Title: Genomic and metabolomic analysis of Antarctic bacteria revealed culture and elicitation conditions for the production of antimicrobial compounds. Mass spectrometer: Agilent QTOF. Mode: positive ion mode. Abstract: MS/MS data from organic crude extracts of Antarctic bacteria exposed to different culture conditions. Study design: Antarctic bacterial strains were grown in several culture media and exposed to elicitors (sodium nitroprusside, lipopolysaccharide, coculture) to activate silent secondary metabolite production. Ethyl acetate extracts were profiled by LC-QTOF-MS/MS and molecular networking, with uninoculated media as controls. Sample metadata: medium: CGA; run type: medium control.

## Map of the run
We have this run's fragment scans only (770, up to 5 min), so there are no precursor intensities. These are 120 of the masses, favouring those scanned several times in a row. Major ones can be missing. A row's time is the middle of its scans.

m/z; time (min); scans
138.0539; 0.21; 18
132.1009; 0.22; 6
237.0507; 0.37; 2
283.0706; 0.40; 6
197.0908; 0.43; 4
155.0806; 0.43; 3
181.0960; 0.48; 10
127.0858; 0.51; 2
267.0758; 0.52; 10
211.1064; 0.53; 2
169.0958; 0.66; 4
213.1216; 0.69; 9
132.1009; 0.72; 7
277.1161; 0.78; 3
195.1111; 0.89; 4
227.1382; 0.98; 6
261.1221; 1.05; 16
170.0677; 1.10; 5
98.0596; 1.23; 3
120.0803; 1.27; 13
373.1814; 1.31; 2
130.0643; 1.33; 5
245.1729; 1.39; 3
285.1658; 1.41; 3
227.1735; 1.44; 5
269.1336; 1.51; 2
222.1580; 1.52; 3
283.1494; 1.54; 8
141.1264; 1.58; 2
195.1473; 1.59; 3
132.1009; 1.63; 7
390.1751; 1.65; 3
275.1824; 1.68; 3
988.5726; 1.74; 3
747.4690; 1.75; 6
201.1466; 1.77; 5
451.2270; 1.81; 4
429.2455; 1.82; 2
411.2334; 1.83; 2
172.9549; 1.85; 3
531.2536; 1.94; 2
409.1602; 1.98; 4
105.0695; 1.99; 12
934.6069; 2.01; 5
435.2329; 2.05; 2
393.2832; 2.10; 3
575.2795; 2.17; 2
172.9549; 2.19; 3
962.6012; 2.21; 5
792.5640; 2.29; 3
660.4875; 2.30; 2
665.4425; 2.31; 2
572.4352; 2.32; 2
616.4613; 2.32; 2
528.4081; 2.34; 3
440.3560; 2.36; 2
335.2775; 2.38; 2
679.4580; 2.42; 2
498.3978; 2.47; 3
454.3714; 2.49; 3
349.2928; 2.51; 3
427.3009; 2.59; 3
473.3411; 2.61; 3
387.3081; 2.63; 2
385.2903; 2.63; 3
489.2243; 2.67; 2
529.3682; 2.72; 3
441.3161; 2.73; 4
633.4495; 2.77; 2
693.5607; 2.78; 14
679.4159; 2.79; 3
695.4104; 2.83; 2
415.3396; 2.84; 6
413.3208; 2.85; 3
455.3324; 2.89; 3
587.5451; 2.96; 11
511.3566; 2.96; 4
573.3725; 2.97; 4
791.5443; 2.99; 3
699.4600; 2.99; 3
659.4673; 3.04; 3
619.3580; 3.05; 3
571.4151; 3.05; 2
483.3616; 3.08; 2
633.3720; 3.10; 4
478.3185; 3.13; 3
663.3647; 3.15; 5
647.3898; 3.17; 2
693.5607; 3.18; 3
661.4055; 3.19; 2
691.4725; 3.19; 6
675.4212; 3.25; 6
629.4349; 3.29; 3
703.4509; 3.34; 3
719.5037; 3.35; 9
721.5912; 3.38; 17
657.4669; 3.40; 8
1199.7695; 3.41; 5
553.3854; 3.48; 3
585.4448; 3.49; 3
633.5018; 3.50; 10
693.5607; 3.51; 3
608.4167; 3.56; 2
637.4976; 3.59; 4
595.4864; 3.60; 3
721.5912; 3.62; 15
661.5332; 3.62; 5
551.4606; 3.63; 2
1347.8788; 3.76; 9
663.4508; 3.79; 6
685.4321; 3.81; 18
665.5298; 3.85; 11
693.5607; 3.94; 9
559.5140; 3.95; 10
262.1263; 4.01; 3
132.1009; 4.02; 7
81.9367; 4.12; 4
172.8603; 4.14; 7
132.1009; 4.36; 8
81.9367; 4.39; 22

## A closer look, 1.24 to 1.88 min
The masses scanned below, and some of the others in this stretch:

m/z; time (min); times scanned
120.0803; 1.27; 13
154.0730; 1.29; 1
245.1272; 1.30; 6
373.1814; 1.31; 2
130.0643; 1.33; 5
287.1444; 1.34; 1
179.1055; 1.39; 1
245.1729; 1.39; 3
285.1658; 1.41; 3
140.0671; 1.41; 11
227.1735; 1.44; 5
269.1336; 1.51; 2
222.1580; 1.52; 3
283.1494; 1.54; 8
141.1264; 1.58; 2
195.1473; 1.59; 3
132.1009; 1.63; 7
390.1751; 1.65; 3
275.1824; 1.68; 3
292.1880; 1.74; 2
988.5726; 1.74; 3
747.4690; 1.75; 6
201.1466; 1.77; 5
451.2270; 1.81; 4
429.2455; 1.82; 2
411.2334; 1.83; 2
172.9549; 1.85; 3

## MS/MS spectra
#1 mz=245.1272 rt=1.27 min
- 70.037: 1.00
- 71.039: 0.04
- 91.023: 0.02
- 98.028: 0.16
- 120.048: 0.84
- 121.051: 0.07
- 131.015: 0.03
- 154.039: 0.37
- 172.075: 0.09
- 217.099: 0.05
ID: Best ion formula, uncertain: C14H17N2O2+. This scan alone may not settle the call. Much of the strong signal is not assigned to this ion.

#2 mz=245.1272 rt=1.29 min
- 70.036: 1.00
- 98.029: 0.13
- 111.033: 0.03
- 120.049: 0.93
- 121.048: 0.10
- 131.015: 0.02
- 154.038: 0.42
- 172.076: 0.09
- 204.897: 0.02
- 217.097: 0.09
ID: Best ion formula, uncertain: C14H17N2O2+. This scan alone may not settle the call. Much of the strong signal is not assigned to this ion.

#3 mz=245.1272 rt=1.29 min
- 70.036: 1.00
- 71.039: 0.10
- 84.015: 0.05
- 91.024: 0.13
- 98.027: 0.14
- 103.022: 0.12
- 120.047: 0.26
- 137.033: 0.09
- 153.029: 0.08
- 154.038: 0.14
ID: Best ion formula, uncertain: C14H17N2O2+. This scan alone may not settle the call. Much of the strong signal is not assigned to this ion.

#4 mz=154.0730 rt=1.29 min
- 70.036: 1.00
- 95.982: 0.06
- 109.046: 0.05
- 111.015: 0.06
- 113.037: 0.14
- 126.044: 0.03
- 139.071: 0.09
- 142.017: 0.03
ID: Best ion formula, uncertain: C5H8N5O+. This scan alone may not settle the call.

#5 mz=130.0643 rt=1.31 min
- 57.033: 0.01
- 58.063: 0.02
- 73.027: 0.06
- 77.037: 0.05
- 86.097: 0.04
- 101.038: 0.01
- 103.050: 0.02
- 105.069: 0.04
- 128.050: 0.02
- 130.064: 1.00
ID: The ion is C9H8N+. This scan alone may not settle the call.

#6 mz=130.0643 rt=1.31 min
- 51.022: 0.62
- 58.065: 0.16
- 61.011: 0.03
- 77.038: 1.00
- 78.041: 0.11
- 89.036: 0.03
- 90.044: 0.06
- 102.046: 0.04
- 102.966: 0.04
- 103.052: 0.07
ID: The ion is C9H8N+.
Peak formulas, by exact mass:
- m/z 51.022 C4H3+ (C5H5N lost)
- m/z 77.038 C6H5+ (C3H3N lost)

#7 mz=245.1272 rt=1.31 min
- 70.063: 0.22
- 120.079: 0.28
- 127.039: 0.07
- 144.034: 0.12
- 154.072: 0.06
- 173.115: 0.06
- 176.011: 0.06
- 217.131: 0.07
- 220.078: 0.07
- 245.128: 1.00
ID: The ion is C14H17N2O2+.

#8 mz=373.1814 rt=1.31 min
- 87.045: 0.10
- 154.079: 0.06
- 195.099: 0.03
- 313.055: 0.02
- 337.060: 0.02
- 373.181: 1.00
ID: Formula candidates: C22H29O3S+, score 0.17. Small ions: 87.045 C4H7O2+.

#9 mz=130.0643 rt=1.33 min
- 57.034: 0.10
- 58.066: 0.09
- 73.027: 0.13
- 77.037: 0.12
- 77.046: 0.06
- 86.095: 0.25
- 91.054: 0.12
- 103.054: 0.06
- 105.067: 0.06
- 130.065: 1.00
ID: The ion is C9H8N+. This scan alone may not settle the call.

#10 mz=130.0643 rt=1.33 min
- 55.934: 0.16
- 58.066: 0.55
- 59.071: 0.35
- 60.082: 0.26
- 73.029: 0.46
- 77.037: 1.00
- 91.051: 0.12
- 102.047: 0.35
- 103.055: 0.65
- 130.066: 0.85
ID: Ion C9H8N+, likely [M+H]+ of C9H7N; structure open.
Ranked candidates for C9H7N [M+H]+:
- Isoquinoline, c1ccc2cnccc2c1, p=36%
- Quinoline, c1ccc2ncccc2c1, p=8%
- something else, p=56%
Peak formulas, by exact mass:
- m/z 77.037 C6H5+ (C3H3N lost)
- m/z 103.055 C8H7+ (HCN lost)

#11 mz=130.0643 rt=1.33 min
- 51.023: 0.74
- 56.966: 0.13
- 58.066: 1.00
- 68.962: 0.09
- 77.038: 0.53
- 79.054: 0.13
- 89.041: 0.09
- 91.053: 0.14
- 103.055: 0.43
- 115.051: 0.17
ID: The ion is C9H8N+.
Peak formulas, by exact mass:
- m/z 51.023 C4H3+ (C5H5N lost)
- m/z 77.038 C6H5+ (C3H3N lost)
- m/z 91.053 C7H7+ (C2HN lost)
- m/z 103.055 C8H7+ (HCN lost)

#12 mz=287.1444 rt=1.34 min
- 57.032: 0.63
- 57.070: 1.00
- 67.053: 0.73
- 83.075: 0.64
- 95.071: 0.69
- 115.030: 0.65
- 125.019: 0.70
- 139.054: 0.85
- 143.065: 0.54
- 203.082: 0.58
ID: Small ions: 57.070 C4H9+, 57.032 C3H5O+.

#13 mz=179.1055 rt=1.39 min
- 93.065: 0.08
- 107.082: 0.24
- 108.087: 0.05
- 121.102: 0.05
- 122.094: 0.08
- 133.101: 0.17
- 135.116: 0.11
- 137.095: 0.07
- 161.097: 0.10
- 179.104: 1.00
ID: Mass differences fit C2H2O to 137.095, CO2 to 135.116, CH2O2 to 133.101. Small ions: 133.101 C10H13+, 121.102 C9H13+.

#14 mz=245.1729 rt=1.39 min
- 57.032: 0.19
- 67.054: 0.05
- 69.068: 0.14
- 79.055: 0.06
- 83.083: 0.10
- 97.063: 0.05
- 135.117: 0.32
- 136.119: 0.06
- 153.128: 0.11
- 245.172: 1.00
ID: Ion C13H25O4+, likely [M+H]+ of C13H24O4; structure open.

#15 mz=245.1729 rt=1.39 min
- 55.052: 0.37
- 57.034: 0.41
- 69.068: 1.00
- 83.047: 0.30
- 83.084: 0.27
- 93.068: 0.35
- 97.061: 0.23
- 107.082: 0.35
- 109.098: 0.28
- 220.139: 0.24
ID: Small ions: 83.084 C6H11+, 69.068 C5H9+, 57.034 C3H5O+.

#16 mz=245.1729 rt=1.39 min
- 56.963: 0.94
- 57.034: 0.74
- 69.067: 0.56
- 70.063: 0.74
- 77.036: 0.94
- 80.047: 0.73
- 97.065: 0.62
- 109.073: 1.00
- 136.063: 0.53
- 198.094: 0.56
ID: Small ions: 70.063 C4H8N+, 57.034 C3H5O+. Commonly read as 70.063 (proline immonium), though other structures fit.

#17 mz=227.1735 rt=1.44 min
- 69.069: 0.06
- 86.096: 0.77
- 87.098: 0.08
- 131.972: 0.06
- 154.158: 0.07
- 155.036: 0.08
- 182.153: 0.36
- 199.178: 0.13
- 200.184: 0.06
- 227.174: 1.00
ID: Ion C12H23N2O2+, likely [M+H]+ of C12H22N2O2; structure open.
Ranked candidates for C12H22N2O2 [M+H]+:
- Cyclo(L-leucyl-leucyl), CC(C)CC1NC(=O)C(CC(C)C)NC1=O, p=51%
- Cyclo-(Leu-Ile), CCC(C)C1N=C(O)C(CC(C)C)N=C1O, p=4%
- something else, p=45%
Peak formulas, by exact mass:
- m/z 69.069 C5H9+ (C7H14N2O2 lost)
- m/z 86.096 C5H12N+ (C7H11NO2 lost)
- m/z 154.158 C10H20N+ (C2H3NO2 lost)
- m/z 182.153 C11H20NO+ (CH3NO lost)
- m/z 227.174 C12H23N2O2+ precursor

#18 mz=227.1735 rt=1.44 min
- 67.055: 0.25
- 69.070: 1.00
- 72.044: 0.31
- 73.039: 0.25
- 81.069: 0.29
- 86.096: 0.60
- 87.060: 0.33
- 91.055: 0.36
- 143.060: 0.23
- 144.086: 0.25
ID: Best ion formula, uncertain: C12H23N2O2+.
Ranked candidates for C12H22N2O2 [M+H]+:
- Cyclo-(Leu-Ile), CCC(C)C1N=C(O)C(CC(C)C)N=C1O, p=9%
- 1,8-diazacyclotetradeca-7,14-diene-7,14-diol, OC1=NCCCCCC(O)=NCCCCC1, p=9%
- something else, p=82%
Peak formulas, by exact mass:
- m/z 67.055 C5H7+ (C7H16N2O2 lost)
- m/z 69.070 C5H9+ (C7H14N2O2 lost)
- m/z 72.044 C3H6NO+ (C9H17NO lost)
- m/z 73.039 C2H5N2O+ (C10H18O lost)
- m/z 81.069 C6H9+ (C6H14N2O2 lost)
- m/z 86.096 C5H12N+ (C7H11NO2 lost)
- m/z 91.055 C7H7+

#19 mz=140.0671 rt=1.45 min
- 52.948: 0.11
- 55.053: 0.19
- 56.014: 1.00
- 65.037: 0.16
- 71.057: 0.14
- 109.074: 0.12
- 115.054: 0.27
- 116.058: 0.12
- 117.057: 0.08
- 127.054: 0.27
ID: The ion is C5H11NNaO2+. This scan alone may not settle the call.
Ranked candidates for C5H11NO2 [M+Na]+:
- VALINE, CC(C)C(N)C(=O)O, p=13%
- Norvaline, CCCC(N)C(=O)O, p=3%
- something else, p=84%
Peak formulas, by exact mass:
- m/z 55.053 C4H7+ (CH4NNaO2 lost)
- m/z 56.014 C2H2NO+

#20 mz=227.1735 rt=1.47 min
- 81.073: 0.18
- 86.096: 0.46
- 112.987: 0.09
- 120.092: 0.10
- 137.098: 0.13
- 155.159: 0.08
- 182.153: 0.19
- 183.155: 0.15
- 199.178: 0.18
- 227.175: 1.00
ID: Ion C12H23N2O2+, likely [M+H]+ of C12H22N2O2; structure open. This scan alone may not settle the call.
Ranked candidates for C12H22N2O2 [M+H]+:
- Cyclo(L-leucyl-leucyl), CC(C)CC1NC(=O)C(CC(C)C)NC1=O, p=46%
- Cyclo-(Leu-Ile), CCC(C)C1N=C(O)C(CC(C)C)N=C1O, p=4%
- something else, p=50%
Peak formulas, by exact mass:
- m/z 86.096 C5H12N+ (C7H11NO2 lost)
- m/z 182.153 C11H20NO+ (CH3NO lost)
- m/z 199.178 C11H23N2O+ (CO lost)
- m/z 227.175 C12H23N2O2+ precursor

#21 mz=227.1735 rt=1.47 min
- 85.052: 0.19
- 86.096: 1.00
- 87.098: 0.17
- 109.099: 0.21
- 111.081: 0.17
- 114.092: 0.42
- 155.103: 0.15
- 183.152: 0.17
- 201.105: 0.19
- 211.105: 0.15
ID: Ion C12H23N2O2+, likely [M+H]+ of C12H22N2O2; structure open. This scan alone may not settle the call.
Ranked candidates for C12H22N2O2 [M+H]+:
- Cyclo(L-leucyl-leucyl), CC(C)CC1NC(=O)C(CC(C)C)NC1=O, p=46%
- Cyclo-(Leu-Ile), CCC(C)C1N=C(O)C(CC(C)C)N=C1O, p=4%
- something else, p=50%
Peak formulas, by exact mass:
- m/z 86.096 C5H12N+ (C7H11NO2 lost)
- m/z 109.099 C8H13+ (C4H10N2O2 lost)
- m/z 111.081 C7H11O+ (C5H12N2O lost)
- m/z 114.092 C6H12NO+ (C6H11NO lost)

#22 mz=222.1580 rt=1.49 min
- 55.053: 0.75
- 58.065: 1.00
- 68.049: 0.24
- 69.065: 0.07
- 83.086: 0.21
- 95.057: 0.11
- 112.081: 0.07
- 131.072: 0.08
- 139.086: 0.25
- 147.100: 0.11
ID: Formula candidates: C12H20N3O+, score 0.25. Small ions: 83.086 C6H11+, 68.049 C4H6N+, 58.065 C3H8N+, 55.053 C4H7+.

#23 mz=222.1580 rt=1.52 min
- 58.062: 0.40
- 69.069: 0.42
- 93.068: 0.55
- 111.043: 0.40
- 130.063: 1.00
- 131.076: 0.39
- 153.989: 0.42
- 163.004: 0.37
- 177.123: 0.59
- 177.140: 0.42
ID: Small ions: 69.069 C5H9+.

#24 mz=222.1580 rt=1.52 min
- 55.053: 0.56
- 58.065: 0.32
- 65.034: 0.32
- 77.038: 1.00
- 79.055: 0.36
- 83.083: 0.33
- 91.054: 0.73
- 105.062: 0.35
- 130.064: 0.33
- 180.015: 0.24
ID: Small ions: 91.054 C7H7+, 58.065 C3H8N+, 55.053 C4H7+. Commonly read as 91.054 (benzyl or tropylium), though other structures fit.

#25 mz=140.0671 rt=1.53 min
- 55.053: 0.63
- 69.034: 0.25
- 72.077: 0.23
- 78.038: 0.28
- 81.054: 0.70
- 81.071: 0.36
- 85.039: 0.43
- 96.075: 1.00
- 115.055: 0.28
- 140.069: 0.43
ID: The ion is C5H11NNaO2+. This scan alone may not settle the call.

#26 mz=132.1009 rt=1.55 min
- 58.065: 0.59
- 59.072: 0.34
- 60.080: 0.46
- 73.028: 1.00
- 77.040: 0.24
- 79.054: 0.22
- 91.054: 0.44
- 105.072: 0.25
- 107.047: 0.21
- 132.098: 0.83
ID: Formula candidates: C6H14NO2+, score 0.23. Mass differences fit C3H9N to 73.028. Small ions: 73.028 C3H5O2+, 60.080 C3H10N+, 58.065 C3H8N+.

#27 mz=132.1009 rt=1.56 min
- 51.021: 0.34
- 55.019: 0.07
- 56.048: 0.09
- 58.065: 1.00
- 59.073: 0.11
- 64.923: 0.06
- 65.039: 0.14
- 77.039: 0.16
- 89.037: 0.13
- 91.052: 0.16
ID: Ion C6H14NO2+, likely [M+H]+ of C6H13NO2; structure open.
Ranked candidates:
- Alanine betaine, CC(C(=O)[O-])[N+](C)(C)C as [M+H]+, p=28%
- (2-methoxy-2-oxoethyl)-trimethylazanium, COC(=O)C[N+](C)(C)C as [M]+, p=7%
- Beta-alanine betaine, C[N+](C)(C)CCC(=O)[O-] as [M+H]+, p=4%
- (3-hydroxy-2-oxopropyl)-trimethylazanium, C[N+](C)(C)CC(=O)CO as [M]+, p=4%
- something else, p=57%
Peak formulas, by exact mass:
- m/z 51.021 C4H3+
- m/z 55.019 C3H3O+
- m/z 56.048 C3H6N+ (C3H8O2 lost)
- m/z 58.065 C3H8N+ (C3H6O2 lost)
- m/z 65.039 C5H5+

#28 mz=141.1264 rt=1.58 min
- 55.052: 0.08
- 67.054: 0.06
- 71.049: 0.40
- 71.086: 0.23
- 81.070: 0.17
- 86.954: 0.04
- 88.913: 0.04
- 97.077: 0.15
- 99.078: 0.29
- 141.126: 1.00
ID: The ion is C9H17O+. This scan alone may not settle the call.
Ranked candidates for C9H16O [M+H]+:
- 2-Nonenal, CCCCCCC=CC=O, p=23%
- 3-nonen-2-one, CCCCCC=CC(C)=O, p=16%
- 3-methyloct-2-enal, CCCCCC(C)=CC=O, p=7%
- something else, p=54%
Peak formulas, by exact mass:
- m/z 67.054 C5H7+ (C4H10O lost)
- m/z 71.049 C4H7O+ (C5H10 lost)
- m/z 71.086 C5H11+ (C4H6O lost)
- m/z 81.070 C6H9+ (C3H8O lost)
- m/z 141.126 C9H17O+ precursor

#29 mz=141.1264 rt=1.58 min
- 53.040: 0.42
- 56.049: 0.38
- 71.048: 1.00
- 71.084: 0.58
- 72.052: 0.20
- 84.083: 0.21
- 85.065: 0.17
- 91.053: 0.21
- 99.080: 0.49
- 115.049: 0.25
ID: The ion is C9H17O+.
Ranked candidates for C9H16O [M+H]+:
- 2-Nonenal, CCCCCCC=CC=O, p=28%
- 3-nonen-2-one, CCCCCC=CC(C)=O, p=20%
- 3-methyloct-2-enal, CCCCCC(C)=CC=O, p=8%
- something else, p=44%
Peak formulas, by exact mass:
- m/z 53.040 C4H5+ (C5H12O lost)
- m/z 71.048 C4H7O+ (C5H10 lost)
- m/z 71.084 C5H11+ (C4H6O lost)
- m/z 85.065 C5H9O+ (C4H8 lost)
- m/z 99.080 C6H11O+ (C3H6 lost)

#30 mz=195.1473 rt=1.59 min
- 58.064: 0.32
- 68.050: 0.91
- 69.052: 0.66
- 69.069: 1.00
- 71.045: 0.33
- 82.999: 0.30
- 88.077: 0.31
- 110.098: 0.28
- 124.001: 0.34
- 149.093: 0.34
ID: The ion is C11H19N2O+. This scan alone may not settle the call. Much of the strong signal is not assigned to this ion.

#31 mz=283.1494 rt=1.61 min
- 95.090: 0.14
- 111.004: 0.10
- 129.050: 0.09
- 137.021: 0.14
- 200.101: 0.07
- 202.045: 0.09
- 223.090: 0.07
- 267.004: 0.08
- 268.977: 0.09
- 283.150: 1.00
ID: No confident match or formula.

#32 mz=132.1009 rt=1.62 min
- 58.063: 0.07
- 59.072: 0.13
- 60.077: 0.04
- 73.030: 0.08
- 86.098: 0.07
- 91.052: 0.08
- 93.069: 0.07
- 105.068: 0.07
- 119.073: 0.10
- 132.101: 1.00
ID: Ion C6H14NO2+, likely [M+H]+ of C6H13NO2; structure open.

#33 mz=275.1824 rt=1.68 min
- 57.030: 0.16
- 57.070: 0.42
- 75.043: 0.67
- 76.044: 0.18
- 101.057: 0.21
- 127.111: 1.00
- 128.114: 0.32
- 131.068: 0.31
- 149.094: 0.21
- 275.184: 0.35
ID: Ion C14H27O5+, likely [M+H]+ of C14H26O5; structure open. This scan alone may not settle the call.
Ranked candidates for C14H28O6 [M+H-H2O]+:
- [3-(2,3-dihydroxypropoxy)-2-hydroxypropyl] octanoate, CCCCCCCC(=O)OCC(O)COCC(O)CO, p=10%
- something else, p=90%
Peak formulas, by exact mass:
- m/z 57.070 C4H9+
- m/z 75.043 C3H7O2+
- m/z 127.111 C8H15O+ (C6H12O4 lost)
- m/z 149.094 C10H13O+
- m/z 275.184 C14H27O5+ precursor

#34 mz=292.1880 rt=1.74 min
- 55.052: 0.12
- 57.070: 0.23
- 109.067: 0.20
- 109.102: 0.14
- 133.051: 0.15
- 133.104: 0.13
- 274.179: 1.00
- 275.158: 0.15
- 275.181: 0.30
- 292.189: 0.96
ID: Ion C17H26NO3+, likely [M+H]+ of C17H25NO3; structure open. This scan alone may not settle the call.
Peak formulas, by exact mass:
- m/z 57.070 C4H9+
- m/z 109.102 C8H13+ (C9H13NO3 lost)
- m/z 274.179 C17H24NO2+ (H2O lost)
- m/z 292.189 C17H26NO3+ precursor

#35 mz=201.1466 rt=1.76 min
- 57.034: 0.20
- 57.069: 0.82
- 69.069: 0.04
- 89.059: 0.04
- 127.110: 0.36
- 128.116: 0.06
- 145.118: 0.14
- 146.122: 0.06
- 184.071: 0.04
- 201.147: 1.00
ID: The ion is C11H21O3+.
Peak formulas, by exact mass:
- m/z 57.034 C3H5O+ (C8H16O2 lost)
- m/z 57.069 C4H9+ (C7H12O3 lost)
- m/z 69.069 C5H9+ (C6H12O3 lost)
- m/z 127.110 C8H15O+ (C3H6O2 lost)
- m/z 201.147 C11H21O3+ precursor

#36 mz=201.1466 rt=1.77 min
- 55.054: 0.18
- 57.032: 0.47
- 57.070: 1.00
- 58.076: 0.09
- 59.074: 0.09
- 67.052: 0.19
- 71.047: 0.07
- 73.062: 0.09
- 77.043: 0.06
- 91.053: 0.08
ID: The ion is C11H21O3+.
Peak formulas, by exact mass:
- m/z 55.054 C4H7+ (C7H14O3 lost)
- m/z 57.032 C3H5O+ (C8H16O2 lost)
- m/z 57.070 C4H9+ (C7H12O3 lost)
- m/z 71.047 C4H7O+ (C7H14O2 lost)
- m/z 91.053 C7H7+

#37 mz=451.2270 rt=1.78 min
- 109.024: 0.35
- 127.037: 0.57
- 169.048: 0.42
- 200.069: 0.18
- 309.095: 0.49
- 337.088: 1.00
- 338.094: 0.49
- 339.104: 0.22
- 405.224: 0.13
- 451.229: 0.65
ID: Ion C22H36NaO8+, likely [M+Na]+ of C22H36O8; structure open. This ion alone may not settle the call.
Peak formulas, by exact mass:
- m/z 127.037 C4H8NaO3+
- m/z 309.095 C13H18NaO7+ (C9H18O lost)
- m/z 337.088 C14H18NaO8+ (C8H18 lost)
- m/z 339.104 C14H20NaO8+ (C8H16 lost)
- m/z 405.224 C21H34NaO6+ (CH2O2 lost)
- m/z 451.229 C22H36NaO8+ precursor

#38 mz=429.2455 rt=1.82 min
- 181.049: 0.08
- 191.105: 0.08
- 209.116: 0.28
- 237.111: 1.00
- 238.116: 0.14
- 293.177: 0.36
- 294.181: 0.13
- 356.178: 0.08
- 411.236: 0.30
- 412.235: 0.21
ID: Elutes with scan 37, and the two masses fit one molecule, C22H36O8, as [M+Na]+ there and [M+H]+ here. That would make the ion C22H37O8+.
Peak formulas, by exact mass:
- m/z 181.049 C9H9O4+
- m/z 191.105 C12H15O2+
- m/z 209.116 C12H17O3+
- m/z 237.111 C13H17O4+ (C9H20O4 lost)
- m/z 411.236 C22H35O7+ (H2O lost)

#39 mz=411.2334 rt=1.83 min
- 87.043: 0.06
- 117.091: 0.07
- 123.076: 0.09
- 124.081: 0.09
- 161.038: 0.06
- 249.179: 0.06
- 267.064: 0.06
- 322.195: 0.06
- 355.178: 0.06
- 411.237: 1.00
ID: Best ion formula, uncertain: C22H35O7+. This ion alone may not settle the call.

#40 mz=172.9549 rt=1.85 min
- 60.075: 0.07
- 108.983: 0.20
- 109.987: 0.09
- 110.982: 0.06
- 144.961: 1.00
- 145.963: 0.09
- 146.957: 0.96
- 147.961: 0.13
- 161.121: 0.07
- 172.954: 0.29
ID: Reads as inorganic or metal-containing ion.

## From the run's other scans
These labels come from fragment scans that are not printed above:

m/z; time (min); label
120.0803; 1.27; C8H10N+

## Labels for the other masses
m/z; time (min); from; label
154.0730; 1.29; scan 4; tentatively C5H8N5O+
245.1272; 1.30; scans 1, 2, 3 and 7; tentatively C14H17N2O2+ (the spectrum may be mixed)
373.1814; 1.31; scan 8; unknown
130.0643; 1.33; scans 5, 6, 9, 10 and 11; probably C9H7N [M+H]+
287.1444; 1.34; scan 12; unknown
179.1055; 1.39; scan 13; unknown
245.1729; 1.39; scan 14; probably C13H24O4 [M+H]+
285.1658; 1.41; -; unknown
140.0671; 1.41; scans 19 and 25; probably C5H11NNaO2+
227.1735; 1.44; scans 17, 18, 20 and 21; probably C12H22N2O2 [M+H]+
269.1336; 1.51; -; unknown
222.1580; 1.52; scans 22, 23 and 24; unknown
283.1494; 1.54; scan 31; unknown
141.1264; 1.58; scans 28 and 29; probably C9H17O+
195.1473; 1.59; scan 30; probably C11H19N2O+ (the spectrum may be mixed)
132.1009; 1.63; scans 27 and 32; probably C6H13NO2 [M+H]+
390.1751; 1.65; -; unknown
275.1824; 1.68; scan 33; probably C14H26O5 [M+H]+
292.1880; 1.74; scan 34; probably C17H25NO3 [M+H]+
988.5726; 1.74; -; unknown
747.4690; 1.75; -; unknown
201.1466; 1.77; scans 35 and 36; C11H21O3+
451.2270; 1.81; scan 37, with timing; probably [M+Na]+ of the molecule that gives 429.2455 (C22H36O8)
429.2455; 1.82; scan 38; probably C22H36O8 [M+H]+
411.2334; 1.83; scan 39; tentatively C22H35O7+
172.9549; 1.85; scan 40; probably an inorganic or metal-containing ion

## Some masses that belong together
- At 1.82 min, 2 masses probably come from one molecule, C22H36O8: 429.2455 [M+H]+ and 451.2270 [M+Na]+.